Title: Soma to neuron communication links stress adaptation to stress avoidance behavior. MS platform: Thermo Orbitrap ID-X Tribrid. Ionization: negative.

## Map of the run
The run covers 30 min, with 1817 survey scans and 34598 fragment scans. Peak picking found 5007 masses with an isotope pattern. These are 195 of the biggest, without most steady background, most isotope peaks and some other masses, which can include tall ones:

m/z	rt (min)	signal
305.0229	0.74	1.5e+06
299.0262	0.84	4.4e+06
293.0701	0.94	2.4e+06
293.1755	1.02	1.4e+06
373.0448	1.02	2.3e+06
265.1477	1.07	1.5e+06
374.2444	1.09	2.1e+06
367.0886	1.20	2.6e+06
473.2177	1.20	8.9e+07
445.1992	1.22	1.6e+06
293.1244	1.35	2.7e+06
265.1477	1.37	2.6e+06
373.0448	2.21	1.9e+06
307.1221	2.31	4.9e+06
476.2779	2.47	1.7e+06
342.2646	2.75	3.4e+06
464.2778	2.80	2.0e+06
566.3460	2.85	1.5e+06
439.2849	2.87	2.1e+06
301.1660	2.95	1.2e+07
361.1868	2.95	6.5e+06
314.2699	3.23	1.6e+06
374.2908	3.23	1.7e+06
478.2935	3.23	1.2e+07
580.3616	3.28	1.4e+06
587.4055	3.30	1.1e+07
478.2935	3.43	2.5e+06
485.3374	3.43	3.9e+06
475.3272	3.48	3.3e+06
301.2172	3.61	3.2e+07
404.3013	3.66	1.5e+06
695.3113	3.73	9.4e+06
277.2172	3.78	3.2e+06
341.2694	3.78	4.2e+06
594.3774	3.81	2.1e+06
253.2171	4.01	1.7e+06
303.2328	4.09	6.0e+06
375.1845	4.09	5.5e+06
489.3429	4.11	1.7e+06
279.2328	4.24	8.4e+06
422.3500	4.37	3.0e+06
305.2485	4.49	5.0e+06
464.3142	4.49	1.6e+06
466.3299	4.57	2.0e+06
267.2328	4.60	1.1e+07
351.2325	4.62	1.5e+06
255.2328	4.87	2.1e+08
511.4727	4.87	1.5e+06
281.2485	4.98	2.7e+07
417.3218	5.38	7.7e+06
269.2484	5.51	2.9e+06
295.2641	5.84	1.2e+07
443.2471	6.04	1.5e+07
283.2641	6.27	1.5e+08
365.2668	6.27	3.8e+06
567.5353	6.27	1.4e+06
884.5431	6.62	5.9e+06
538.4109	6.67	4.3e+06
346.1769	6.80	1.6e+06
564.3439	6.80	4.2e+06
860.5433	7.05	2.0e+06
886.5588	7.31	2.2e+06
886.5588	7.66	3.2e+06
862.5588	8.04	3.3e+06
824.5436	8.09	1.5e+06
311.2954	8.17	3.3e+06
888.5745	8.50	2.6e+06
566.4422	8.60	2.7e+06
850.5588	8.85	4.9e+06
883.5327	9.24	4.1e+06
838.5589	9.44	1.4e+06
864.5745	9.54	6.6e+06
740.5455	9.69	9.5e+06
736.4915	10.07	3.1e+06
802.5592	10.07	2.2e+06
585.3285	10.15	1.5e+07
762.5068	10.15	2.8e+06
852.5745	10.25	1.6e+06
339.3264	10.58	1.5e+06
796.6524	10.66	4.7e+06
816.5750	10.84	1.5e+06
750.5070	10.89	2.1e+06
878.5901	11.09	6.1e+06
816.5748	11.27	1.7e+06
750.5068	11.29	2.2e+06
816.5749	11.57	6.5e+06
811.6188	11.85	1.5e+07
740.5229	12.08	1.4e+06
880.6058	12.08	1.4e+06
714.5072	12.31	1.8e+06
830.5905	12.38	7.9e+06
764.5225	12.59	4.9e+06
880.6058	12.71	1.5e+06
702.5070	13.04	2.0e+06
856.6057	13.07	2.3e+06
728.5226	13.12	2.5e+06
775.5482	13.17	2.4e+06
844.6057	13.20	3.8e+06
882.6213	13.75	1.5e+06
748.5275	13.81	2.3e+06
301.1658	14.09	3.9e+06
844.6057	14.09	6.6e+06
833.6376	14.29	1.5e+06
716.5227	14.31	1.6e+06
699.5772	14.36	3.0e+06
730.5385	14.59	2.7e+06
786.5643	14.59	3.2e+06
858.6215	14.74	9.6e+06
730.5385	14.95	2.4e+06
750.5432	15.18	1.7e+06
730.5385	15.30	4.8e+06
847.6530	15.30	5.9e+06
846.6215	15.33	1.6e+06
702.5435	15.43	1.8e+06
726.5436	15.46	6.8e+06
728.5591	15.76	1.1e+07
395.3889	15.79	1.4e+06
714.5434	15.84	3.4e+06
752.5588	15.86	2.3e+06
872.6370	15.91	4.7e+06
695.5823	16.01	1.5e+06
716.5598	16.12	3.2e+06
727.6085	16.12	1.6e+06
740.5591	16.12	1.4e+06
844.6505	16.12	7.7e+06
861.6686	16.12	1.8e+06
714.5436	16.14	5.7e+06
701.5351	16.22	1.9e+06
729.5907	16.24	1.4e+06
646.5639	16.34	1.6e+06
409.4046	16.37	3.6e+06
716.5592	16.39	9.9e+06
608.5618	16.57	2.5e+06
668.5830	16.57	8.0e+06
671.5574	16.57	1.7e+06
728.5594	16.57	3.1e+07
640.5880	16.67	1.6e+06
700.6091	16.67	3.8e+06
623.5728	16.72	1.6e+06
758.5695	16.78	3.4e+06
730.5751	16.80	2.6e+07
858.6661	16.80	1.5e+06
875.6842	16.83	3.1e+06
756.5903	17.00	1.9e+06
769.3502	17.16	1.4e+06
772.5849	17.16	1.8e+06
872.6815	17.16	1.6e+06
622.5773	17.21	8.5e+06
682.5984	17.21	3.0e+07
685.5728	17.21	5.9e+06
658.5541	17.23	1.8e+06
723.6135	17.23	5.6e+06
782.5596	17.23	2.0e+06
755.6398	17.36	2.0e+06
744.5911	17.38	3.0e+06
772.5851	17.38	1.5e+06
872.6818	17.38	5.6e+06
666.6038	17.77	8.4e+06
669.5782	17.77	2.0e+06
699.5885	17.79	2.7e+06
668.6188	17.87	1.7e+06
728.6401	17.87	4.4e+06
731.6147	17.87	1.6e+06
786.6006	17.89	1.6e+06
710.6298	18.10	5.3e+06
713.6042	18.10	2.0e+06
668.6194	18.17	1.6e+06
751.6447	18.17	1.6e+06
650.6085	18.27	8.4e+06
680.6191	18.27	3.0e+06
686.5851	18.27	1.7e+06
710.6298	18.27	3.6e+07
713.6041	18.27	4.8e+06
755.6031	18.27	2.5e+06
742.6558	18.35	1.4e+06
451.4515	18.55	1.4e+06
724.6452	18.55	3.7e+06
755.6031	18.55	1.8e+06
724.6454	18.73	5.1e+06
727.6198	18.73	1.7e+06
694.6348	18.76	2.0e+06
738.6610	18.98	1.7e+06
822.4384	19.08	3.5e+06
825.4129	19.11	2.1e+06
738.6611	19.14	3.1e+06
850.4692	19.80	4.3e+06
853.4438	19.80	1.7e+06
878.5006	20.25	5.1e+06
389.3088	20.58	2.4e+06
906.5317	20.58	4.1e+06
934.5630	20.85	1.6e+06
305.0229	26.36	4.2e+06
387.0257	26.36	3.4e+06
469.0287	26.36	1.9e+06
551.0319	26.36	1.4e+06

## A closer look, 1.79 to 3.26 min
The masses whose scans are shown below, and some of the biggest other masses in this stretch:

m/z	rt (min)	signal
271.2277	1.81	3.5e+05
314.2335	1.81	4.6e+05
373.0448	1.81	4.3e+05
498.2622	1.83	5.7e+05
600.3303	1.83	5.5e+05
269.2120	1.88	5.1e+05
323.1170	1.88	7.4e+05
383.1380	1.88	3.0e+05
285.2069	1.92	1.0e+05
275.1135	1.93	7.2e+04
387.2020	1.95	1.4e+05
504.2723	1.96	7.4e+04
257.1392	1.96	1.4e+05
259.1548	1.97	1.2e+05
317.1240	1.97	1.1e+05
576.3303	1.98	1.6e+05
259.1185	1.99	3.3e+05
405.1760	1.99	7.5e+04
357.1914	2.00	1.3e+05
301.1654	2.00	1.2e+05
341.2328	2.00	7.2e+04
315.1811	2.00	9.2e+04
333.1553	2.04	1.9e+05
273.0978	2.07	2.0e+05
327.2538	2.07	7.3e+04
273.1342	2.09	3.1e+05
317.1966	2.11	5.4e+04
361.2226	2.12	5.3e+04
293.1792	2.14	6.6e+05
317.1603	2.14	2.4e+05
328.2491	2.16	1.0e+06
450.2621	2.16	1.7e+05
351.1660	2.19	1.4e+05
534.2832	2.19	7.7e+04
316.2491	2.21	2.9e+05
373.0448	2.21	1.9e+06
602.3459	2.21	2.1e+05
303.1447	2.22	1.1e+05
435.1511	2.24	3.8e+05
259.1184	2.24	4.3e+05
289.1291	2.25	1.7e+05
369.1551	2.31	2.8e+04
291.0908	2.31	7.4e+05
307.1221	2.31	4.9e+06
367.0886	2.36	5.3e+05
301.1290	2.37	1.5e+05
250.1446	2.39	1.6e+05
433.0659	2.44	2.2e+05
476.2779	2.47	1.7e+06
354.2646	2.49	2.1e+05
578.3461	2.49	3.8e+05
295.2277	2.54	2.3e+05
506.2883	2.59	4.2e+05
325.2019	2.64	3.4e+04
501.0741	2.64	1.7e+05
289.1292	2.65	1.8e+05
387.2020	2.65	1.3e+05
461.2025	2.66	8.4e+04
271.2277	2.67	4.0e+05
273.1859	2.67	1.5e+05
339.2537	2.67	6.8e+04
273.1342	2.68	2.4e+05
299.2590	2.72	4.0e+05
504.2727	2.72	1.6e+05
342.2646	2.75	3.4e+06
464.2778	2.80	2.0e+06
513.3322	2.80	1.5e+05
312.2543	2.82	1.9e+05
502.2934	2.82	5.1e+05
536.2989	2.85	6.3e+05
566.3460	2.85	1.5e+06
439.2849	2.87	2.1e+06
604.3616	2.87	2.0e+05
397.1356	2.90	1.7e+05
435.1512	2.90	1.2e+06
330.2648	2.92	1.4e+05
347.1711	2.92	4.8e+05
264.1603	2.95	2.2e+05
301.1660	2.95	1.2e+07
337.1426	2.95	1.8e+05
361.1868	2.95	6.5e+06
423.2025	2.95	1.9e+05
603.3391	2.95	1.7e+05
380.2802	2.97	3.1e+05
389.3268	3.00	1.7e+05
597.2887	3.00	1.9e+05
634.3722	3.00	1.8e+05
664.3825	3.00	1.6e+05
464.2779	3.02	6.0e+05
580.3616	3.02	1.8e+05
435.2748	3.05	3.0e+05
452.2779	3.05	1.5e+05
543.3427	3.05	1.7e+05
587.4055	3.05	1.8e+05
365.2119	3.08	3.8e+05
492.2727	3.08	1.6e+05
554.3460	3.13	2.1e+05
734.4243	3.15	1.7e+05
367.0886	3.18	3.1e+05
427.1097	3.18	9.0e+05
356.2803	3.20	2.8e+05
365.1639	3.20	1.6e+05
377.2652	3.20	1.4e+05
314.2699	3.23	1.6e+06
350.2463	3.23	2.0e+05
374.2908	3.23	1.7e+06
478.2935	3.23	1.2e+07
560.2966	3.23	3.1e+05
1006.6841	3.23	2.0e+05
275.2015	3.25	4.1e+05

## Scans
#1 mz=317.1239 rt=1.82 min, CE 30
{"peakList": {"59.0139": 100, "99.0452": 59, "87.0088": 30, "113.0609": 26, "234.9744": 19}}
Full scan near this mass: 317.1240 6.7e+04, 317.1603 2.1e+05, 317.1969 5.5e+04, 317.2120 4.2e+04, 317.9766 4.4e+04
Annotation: The ion is C14H21O8-.
Annotated peaks: 113.0609: C6H9O2-; 99.0452: C5H7O2-; 87.0088: C3H3O3-; 59.0139: C2H3O2-

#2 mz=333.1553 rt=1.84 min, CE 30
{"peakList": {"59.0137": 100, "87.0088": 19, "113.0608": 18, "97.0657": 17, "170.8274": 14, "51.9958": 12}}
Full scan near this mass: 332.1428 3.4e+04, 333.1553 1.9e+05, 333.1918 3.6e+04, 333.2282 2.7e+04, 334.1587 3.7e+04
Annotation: The ion is C15H25O8-.
Annotated peaks: 113.0608: C6H9O2-; 97.0657: C6H9O-; 87.0088: C3H3O3-; 59.0137: C2H3O2-; 51.9958: C3O-•

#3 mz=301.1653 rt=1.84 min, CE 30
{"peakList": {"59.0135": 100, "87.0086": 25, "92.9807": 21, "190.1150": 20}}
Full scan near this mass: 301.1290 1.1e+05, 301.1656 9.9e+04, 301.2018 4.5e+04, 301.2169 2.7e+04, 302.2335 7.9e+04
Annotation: The ion is C15H25O6-.
Annotated peaks: 87.0086: C3H3O3-; 59.0135: C2H3O2-

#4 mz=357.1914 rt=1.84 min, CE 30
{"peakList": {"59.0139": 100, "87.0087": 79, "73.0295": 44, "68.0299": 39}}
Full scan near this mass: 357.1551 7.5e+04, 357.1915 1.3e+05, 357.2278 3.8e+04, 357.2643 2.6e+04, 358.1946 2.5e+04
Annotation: The ion is C18H29O7-.
Annotated peaks: 87.0087: C3H3O3-; 73.0295: C3H5O2-; 59.0139: C2H3O2-

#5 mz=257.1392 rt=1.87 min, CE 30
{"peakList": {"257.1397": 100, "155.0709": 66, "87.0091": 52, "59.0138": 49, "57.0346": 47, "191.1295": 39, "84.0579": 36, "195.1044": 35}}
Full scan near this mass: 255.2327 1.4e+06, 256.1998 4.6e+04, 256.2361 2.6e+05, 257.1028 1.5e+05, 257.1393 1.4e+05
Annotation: The ion is C13H21O5-.
Annotated peaks: 257.1397: precursor; 191.1295: C9H19O4- (loss of C4H2O); 155.0709: C8H11O3-; 87.0091: C3H3O3-; 59.0138: C2H3O2-; 57.0346: C3H5O-

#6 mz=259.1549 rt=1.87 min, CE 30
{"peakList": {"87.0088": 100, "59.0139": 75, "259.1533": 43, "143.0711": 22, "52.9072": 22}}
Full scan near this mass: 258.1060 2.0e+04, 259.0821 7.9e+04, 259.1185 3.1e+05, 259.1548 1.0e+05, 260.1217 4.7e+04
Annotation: The ion is C13H23O5-.
Annotated peaks: 259.1533: precursor; 143.0711: C7H11O3-; 87.0088: C3H3O3-; 59.0139: C2H3O2-

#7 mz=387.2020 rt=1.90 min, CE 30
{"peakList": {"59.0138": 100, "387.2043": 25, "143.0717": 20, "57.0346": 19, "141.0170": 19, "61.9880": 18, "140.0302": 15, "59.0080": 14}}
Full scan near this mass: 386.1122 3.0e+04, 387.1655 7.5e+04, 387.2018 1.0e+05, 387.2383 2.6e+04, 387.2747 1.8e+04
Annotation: The ion is C19H31O8-.
Annotated peaks: 387.2043: precursor; 143.0717: C7H11O3-; 59.0138: C2H3O2-; 57.0346: C3H5O-

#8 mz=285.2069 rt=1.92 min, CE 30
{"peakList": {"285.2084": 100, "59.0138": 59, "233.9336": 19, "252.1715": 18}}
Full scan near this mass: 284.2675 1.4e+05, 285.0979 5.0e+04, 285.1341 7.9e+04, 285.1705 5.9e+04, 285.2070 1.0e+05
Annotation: The ion is C16H29O4-.
Annotated peaks: 285.2084: precursor; 59.0138: C2H3O2-

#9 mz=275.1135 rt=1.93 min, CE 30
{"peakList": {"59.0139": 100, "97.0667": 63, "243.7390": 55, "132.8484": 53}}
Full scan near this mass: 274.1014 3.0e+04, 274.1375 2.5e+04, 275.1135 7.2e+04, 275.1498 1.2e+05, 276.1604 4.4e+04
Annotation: The ion is C12H19O7-.
Annotated peaks: 97.0667: C6H9O-; 59.0139: C2H3O2-

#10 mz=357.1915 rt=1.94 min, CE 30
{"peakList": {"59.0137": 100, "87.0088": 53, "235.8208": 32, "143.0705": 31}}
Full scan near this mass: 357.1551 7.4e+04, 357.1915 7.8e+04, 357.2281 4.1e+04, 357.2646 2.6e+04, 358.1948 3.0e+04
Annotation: The ion is C18H29O7-.
Annotated peaks: 143.0705: C7H11O3-; 87.0088: C3H3O3-; 59.0137: C2H3O2-

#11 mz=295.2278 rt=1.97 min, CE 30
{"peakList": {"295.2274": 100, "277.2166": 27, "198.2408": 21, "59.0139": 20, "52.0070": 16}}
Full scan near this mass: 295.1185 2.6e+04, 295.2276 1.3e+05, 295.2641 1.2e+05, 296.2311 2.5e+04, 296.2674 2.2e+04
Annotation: The ion is C18H31O3-.
Annotated peaks: 295.2274: precursor; 277.2166: C18H29O2- (loss of H2O); 59.0139: C2H3O2-

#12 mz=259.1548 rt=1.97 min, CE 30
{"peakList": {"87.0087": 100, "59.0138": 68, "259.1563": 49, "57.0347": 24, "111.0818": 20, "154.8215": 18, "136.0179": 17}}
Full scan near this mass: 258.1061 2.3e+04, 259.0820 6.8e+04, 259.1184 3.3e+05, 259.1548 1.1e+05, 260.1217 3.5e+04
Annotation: The ion is C13H23O5-.
Annotated peaks: 259.1563: precursor; 111.0818: C7H11O-; 87.0087: C3H3O3-; 59.0138: C2H3O2-; 57.0347: C3H5O-

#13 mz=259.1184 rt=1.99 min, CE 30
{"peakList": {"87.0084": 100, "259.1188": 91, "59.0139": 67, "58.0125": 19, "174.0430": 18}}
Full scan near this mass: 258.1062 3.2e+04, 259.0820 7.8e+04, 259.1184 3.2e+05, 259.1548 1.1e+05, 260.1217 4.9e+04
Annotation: The ion is C12H19O6-.
Annotated peaks: 259.1188: precursor; 87.0084: C3H3O3-; 59.0139: C2H3O2-
Candidates for C12H20O6 [M-H]-, with the chance of each: 0.18 8-[(2S,4S)-2,4-dihydroxy-3-oxooxolan-2-yl]octanoic acid, O=C(O)CCCCCCCC1(O)OCC(O)C1=O; 0.03 2-heptyl-1,3-dioxolane-4,5-dicarboxylic acid, CCCCCCCC1OC(C(=O)O)C(C(=O)O)O1; 0.79 other

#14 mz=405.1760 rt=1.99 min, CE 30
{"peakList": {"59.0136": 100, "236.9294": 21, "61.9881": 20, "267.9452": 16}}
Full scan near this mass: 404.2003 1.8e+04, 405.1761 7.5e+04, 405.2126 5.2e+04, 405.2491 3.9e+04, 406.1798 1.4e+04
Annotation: The ion is C18H29O10-.
Annotated peaks: 59.0136: C2H3O2-

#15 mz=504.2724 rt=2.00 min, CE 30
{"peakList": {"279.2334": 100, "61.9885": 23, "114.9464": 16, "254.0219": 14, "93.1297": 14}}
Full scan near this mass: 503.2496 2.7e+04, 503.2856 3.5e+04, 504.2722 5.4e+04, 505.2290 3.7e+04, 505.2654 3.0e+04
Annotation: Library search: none. Ranked ion formulas (unconfirmed): C24H43NO8P- 0.66. Assuming C24H43NO8P-: fragments: 279.2334 C18H31O2-, 254.0219 C10H9NO5P-.

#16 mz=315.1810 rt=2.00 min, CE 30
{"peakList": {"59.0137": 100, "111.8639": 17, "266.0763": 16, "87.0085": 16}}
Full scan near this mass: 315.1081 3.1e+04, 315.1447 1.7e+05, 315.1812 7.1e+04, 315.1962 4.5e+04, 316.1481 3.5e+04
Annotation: The ion is C16H27O6-.
Annotated peaks: 87.0085: C3H3O3-; 59.0137: C2H3O2-

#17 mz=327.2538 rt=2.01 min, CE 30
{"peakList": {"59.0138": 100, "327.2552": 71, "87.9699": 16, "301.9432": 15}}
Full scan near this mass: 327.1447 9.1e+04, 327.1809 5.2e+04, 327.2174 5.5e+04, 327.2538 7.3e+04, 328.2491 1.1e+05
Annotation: The ion is C19H35O4-.
Annotated peaks: 327.2552: precursor; 59.0138: C2H3O2-

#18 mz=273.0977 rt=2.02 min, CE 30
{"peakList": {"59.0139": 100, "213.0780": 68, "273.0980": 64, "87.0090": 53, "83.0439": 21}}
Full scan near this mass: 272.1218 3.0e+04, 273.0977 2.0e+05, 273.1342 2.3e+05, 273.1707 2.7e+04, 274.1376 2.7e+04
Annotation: The ion is C12H17O7-.
Annotated peaks: 273.0980: precursor; 87.0090: C3H3O3-; 59.0139: C2H3O2-

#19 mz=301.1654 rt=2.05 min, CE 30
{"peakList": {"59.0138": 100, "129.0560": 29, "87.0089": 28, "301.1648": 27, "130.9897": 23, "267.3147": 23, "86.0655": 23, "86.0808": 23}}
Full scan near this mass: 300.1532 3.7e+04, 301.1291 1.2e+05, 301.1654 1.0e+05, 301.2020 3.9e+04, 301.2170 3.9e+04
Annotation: The ion is C15H25O6-.
Annotated peaks: 301.1648: precursor; 129.0560: C6H9O3-; 87.0089: C3H3O3-; 59.0138: C2H3O2-

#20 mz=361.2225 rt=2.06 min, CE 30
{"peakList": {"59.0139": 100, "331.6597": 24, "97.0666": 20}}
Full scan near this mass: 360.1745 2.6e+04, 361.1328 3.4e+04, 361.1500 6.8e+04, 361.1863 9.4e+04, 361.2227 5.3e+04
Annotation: The ion is C18H33O7-.
Annotated peaks: 97.0666: C6H9O-; 59.0139: C2H3O2-

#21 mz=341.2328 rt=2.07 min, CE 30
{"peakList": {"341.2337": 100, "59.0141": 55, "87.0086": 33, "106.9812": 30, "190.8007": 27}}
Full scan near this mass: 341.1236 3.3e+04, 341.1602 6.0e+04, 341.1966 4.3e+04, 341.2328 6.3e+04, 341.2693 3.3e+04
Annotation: The ion is C19H33O5-.
Annotated peaks: 341.2337: precursor; 87.0086: C3H3O3-; 59.0141: C2H3O2-

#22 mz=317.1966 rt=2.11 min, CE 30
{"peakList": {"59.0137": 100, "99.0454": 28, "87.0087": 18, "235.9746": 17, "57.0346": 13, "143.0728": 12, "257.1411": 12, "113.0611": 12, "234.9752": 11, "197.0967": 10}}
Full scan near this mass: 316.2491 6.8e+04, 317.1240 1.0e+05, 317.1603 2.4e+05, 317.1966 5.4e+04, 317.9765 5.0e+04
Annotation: The ion is C16H29O6-.
Annotated peaks: 113.0611: C6H9O2-; 99.0454: C5H7O2-; 87.0087: C3H3O3-; 59.0137: C2H3O2-; 57.0346: C3H5O-

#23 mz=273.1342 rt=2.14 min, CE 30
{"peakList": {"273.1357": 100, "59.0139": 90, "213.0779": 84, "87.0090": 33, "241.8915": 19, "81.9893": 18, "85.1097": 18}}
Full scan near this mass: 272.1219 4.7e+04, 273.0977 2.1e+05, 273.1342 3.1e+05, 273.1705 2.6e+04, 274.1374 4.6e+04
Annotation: The ion is C13H21O6-. This scan alone may not settle the call.

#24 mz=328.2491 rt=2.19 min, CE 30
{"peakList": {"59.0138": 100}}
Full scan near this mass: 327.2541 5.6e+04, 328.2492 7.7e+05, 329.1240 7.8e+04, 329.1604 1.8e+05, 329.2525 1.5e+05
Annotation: The ion is C18H34NO4-.
Annotated peaks: 59.0138: C2H3O2-

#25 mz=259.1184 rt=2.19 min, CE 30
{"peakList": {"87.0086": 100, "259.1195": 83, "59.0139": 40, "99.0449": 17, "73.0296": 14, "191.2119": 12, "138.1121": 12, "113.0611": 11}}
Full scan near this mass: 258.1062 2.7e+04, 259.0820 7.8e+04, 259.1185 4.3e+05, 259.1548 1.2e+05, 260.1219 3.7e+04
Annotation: The ion is C12H19O6-.
Annotated peaks: 259.1195: precursor; 113.0611: C6H9O2-; 99.0449: C5H7O2-; 87.0086: C3H3O3-; 73.0296: C3H5O2-; 59.0139: C2H3O2-

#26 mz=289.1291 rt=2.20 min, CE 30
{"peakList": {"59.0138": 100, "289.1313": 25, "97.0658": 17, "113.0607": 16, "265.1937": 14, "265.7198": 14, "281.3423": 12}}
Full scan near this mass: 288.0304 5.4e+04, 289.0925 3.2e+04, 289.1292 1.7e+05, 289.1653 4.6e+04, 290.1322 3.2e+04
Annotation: The ion is C13H21O7-.
Annotated peaks: 289.1313: precursor; 113.0607: C6H9O2-; 97.0658: C6H9O-; 59.0138: C2H3O2-

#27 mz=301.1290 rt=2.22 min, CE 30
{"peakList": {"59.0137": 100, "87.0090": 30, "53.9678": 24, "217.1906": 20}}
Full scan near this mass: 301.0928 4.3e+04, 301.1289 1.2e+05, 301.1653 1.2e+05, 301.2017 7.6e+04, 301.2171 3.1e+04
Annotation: The ion is C14H21O7-.
Annotated peaks: 87.0090: C3H3O3-; 59.0137: C2H3O2-

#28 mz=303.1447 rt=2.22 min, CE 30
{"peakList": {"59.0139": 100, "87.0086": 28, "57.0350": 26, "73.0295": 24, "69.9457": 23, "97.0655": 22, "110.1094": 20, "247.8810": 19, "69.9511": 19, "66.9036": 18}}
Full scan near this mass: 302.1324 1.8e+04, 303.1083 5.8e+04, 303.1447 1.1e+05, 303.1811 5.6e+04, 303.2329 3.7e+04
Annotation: The ion is C14H23O7-.
Annotated peaks: 97.0655: C6H9O-; 87.0086: C3H3O3-; 73.0295: C3H5O2-; 59.0139: C2H3O2-; 57.0350: C3H5O-

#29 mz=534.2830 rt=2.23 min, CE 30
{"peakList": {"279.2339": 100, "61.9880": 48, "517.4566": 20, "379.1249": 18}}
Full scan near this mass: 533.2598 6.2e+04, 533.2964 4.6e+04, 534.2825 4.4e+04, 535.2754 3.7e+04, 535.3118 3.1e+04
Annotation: Best ion formula, uncertain: C25H45NO9P-. This ion alone may not settle the call.
Annotated peaks: 279.2339: C18H31O2-

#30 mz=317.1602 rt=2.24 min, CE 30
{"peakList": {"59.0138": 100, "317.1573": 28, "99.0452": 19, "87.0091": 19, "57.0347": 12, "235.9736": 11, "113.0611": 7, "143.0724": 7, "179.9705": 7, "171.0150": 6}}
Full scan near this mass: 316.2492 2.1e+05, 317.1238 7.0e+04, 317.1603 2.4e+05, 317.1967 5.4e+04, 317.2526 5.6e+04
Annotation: The ion is C15H25O7-.
Annotated peaks: 317.1573: precursor; 113.0611: C6H9O2-; 99.0452: C5H7O2-; 87.0091: C3H3O3-; 59.0138: C2H3O2-; 57.0347: C3H5O-

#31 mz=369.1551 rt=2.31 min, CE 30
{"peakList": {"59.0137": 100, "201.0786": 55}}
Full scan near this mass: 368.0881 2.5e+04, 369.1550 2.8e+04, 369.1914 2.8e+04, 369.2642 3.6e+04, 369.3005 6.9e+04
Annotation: The ion is C18H25O8-. This ion alone may not settle the call.
Annotated peaks: 59.0137: C2H3O2-

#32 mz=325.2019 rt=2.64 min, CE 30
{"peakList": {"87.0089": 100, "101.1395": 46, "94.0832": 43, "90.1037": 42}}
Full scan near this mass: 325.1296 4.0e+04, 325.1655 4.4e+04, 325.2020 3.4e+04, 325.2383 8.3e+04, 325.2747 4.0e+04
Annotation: Best ion formula, uncertain: C18H29O5-. This ion alone may not settle the call. The spectrum may be mixed.

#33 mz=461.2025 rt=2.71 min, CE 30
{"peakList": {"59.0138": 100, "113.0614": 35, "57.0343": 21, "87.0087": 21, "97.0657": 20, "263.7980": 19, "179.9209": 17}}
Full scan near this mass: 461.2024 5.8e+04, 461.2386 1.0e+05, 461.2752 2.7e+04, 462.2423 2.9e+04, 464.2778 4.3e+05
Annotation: The ion is C21H33O11-.
Annotated peaks: 113.0614: C6H9O2-; 97.0657: C6H9O-; 87.0087: C3H3O3-; 59.0138: C2H3O2-; 57.0343: C3H5O-

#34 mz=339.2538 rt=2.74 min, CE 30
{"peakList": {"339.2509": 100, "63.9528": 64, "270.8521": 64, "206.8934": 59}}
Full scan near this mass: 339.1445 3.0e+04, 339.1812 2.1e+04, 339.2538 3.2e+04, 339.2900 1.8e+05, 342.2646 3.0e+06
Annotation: Best ion formula, uncertain: C20H35O4-. This ion alone may not settle the call. The spectrum may be mixed.

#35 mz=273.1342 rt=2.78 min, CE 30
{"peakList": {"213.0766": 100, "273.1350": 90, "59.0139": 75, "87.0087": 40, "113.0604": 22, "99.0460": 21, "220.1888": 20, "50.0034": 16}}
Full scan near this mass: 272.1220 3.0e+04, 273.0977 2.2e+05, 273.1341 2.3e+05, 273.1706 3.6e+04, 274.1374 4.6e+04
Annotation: The ion is C13H21O6-.
Annotated peaks: 273.1350: precursor; 213.0766: C10H13O5- (loss of C3H8O); 113.0604: C6H9O2-; 99.0460: C5H7O2-; 87.0087: C3H3O3-; 59.0139: C2H3O2-

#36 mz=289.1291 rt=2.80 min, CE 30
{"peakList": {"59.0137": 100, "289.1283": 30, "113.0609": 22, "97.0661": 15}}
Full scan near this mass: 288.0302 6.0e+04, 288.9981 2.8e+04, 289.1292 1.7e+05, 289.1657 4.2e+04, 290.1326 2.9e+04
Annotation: The ion is C13H21O7-.
Annotated peaks: 289.1283: precursor; 113.0609: C6H9O2-; 97.0661: C6H9O-; 59.0137: C2H3O2-

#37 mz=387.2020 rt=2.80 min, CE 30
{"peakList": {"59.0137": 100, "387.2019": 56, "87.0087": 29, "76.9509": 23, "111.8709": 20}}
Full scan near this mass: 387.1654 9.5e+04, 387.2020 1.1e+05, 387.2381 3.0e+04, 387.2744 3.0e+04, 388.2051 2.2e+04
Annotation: The ion is C19H31O8-.
Annotated peaks: 387.2019: precursor; 87.0087: C3H3O3-; 59.0137: C2H3O2-

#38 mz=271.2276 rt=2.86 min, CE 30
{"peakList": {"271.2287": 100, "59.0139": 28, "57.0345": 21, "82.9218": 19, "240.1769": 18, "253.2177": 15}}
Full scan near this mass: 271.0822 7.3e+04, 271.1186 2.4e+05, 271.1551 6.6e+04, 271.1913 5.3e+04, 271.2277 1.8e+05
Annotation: The ion is C16H31O3-.
Annotated peaks: 271.2287: precursor; 253.2177: C16H29O2- (loss of H2O); 59.0139: C2H3O2-; 57.0345: C3H5O-

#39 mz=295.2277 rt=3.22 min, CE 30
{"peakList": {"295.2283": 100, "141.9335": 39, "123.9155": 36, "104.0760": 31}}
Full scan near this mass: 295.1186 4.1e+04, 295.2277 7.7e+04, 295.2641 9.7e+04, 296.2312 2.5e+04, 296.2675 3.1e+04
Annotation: Best ion formula, uncertain: C18H31O3-. This ion alone may not settle the call. The spectrum may be mixed.

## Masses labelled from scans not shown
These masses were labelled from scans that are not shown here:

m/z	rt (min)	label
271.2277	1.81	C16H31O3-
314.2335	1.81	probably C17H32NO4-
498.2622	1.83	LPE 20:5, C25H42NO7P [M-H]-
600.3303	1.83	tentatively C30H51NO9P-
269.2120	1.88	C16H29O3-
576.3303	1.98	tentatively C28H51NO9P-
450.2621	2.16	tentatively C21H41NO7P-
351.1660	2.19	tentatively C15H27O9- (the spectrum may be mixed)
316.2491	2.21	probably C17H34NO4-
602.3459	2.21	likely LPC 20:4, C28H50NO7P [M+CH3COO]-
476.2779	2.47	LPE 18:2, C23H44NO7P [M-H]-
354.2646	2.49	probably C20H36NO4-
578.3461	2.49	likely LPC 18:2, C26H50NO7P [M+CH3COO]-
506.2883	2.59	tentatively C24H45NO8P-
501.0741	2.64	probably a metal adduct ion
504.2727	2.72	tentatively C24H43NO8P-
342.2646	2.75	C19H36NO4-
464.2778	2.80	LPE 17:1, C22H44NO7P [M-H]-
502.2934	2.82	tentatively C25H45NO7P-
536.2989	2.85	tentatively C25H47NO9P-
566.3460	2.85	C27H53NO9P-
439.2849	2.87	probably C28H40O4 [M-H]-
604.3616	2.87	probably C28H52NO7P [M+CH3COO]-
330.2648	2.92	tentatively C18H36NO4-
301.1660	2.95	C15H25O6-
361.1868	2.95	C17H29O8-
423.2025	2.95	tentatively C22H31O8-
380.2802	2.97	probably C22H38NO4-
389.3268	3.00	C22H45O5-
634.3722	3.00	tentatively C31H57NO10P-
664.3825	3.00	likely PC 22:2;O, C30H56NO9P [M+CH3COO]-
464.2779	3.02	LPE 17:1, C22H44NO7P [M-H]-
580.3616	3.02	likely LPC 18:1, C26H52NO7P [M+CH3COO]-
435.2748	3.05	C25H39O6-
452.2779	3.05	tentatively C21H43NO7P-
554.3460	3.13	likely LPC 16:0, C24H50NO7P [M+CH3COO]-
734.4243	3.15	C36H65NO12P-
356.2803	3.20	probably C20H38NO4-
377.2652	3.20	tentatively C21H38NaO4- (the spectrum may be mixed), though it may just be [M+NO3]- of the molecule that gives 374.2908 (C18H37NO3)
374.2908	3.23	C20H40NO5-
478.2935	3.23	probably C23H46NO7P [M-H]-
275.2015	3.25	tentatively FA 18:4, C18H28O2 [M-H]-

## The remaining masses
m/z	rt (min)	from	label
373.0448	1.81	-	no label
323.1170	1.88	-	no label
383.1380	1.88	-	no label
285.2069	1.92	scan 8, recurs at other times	C16H29O4- (perhaps background, or a peak's tail)
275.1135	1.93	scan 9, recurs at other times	C12H19O7- (perhaps background, or a peak's tail)
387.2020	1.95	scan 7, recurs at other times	C19H31O8- (perhaps background, or a peak's tail)
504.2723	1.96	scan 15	no label
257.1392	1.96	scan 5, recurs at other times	C13H21O5- (perhaps background, or a peak's tail)
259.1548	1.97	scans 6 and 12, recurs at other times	C13H23O5- (perhaps background, or a peak's tail)
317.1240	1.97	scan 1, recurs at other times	C14H21O8- (perhaps background, or a peak's tail)
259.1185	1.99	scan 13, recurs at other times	C12H19O6- (perhaps background, or a peak's tail)
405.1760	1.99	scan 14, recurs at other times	C18H29O10- (perhaps background, or a peak's tail)
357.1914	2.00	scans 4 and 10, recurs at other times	C18H29O7- (perhaps background, or a peak's tail)
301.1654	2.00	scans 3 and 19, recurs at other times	C15H25O6- (perhaps background, or a peak's tail)
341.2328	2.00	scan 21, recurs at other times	C19H33O5- (perhaps background, or a peak's tail)
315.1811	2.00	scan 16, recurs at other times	C16H27O6- (perhaps background, or a peak's tail)
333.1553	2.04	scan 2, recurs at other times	C15H25O8- (perhaps background, or a peak's tail)
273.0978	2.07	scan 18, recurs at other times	C12H17O7- (perhaps background, or a peak's tail)
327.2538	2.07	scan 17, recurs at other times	C19H35O4- (perhaps background, or a peak's tail)
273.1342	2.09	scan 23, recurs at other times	probably C13H21O6- (perhaps background, or a peak's tail)
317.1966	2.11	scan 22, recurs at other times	C16H29O6- (perhaps background, or a peak's tail)
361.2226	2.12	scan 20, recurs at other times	C18H33O7- (perhaps background, or a peak's tail)
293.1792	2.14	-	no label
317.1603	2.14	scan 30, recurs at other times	C15H25O7- (perhaps background, or a peak's tail)
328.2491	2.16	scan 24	C18H34NO4-
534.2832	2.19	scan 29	tentatively C25H45NO9P-
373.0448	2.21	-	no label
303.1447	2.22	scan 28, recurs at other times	C14H23O7- (perhaps background, or a peak's tail)
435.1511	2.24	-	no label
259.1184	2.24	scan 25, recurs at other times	C12H19O6- (perhaps background, or a peak's tail)
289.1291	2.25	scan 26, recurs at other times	C13H21O7- (perhaps background, or a peak's tail)
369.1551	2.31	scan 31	probably C18H25O8-
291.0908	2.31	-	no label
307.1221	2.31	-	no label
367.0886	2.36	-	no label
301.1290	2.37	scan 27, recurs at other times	C14H21O7- (perhaps background, or a peak's tail)
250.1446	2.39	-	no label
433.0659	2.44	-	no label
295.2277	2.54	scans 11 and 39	C18H31O3-
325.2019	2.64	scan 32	tentatively C18H29O5- (the spectrum may be mixed)
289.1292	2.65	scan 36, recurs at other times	C13H21O7- (perhaps background, or a peak's tail)
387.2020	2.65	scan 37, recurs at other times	C19H31O8- (perhaps background, or a peak's tail)
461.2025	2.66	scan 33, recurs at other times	C21H33O11- (perhaps background, or a peak's tail)
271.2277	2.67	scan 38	C16H31O3-
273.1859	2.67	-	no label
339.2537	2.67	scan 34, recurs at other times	tentatively C20H35O4- (the spectrum may be mixed) (perhaps background, or a peak's tail)
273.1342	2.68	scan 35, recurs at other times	C13H21O6- (perhaps background, or a peak's tail)
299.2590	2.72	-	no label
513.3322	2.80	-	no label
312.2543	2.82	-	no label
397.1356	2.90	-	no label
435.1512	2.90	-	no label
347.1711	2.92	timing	probably [M+HCOO]- of the molecule that gives 301.1660 (C15H26O6)
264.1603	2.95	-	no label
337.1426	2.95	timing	probably [M+Cl]- of the molecule that gives 301.1660 (C15H26O6)
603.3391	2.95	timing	probably [2M-H]- of the molecule that gives 301.1660 (C15H26O6)
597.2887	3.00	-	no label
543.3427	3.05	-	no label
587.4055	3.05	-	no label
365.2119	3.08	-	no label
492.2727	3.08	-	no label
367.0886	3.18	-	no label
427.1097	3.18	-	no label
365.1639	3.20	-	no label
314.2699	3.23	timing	probably [M-H]- of the molecule that gives 374.2908 (C18H37NO3)
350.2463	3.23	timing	probably [M+Cl]- of the molecule that gives 374.2908 (C18H37NO3)
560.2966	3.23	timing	probably [M-H+CH3COONa]- of the molecule that gives 478.2935 (C23H46NO7P)
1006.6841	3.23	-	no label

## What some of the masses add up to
- At 2.95 min, 4 masses probably come from one molecule, C15H26O6: 301.1660 [M-H]-, 347.1711 [M+HCOO]-, 337.1426 [M+Cl]- and 603.3391 [2M-H]-.
- At 3.23 min, 2 masses probably come from one molecule, C23H46NO7P: 478.2935 [M-H]- and 560.2966 [M-H+CH3COONa]-.
- At 3.23 min, 3 masses probably come from one molecule, C18H37NO3: 374.2908 [M+CH3COO]-, 314.2699 [M-H]- and 350.2463 [M+Cl]-.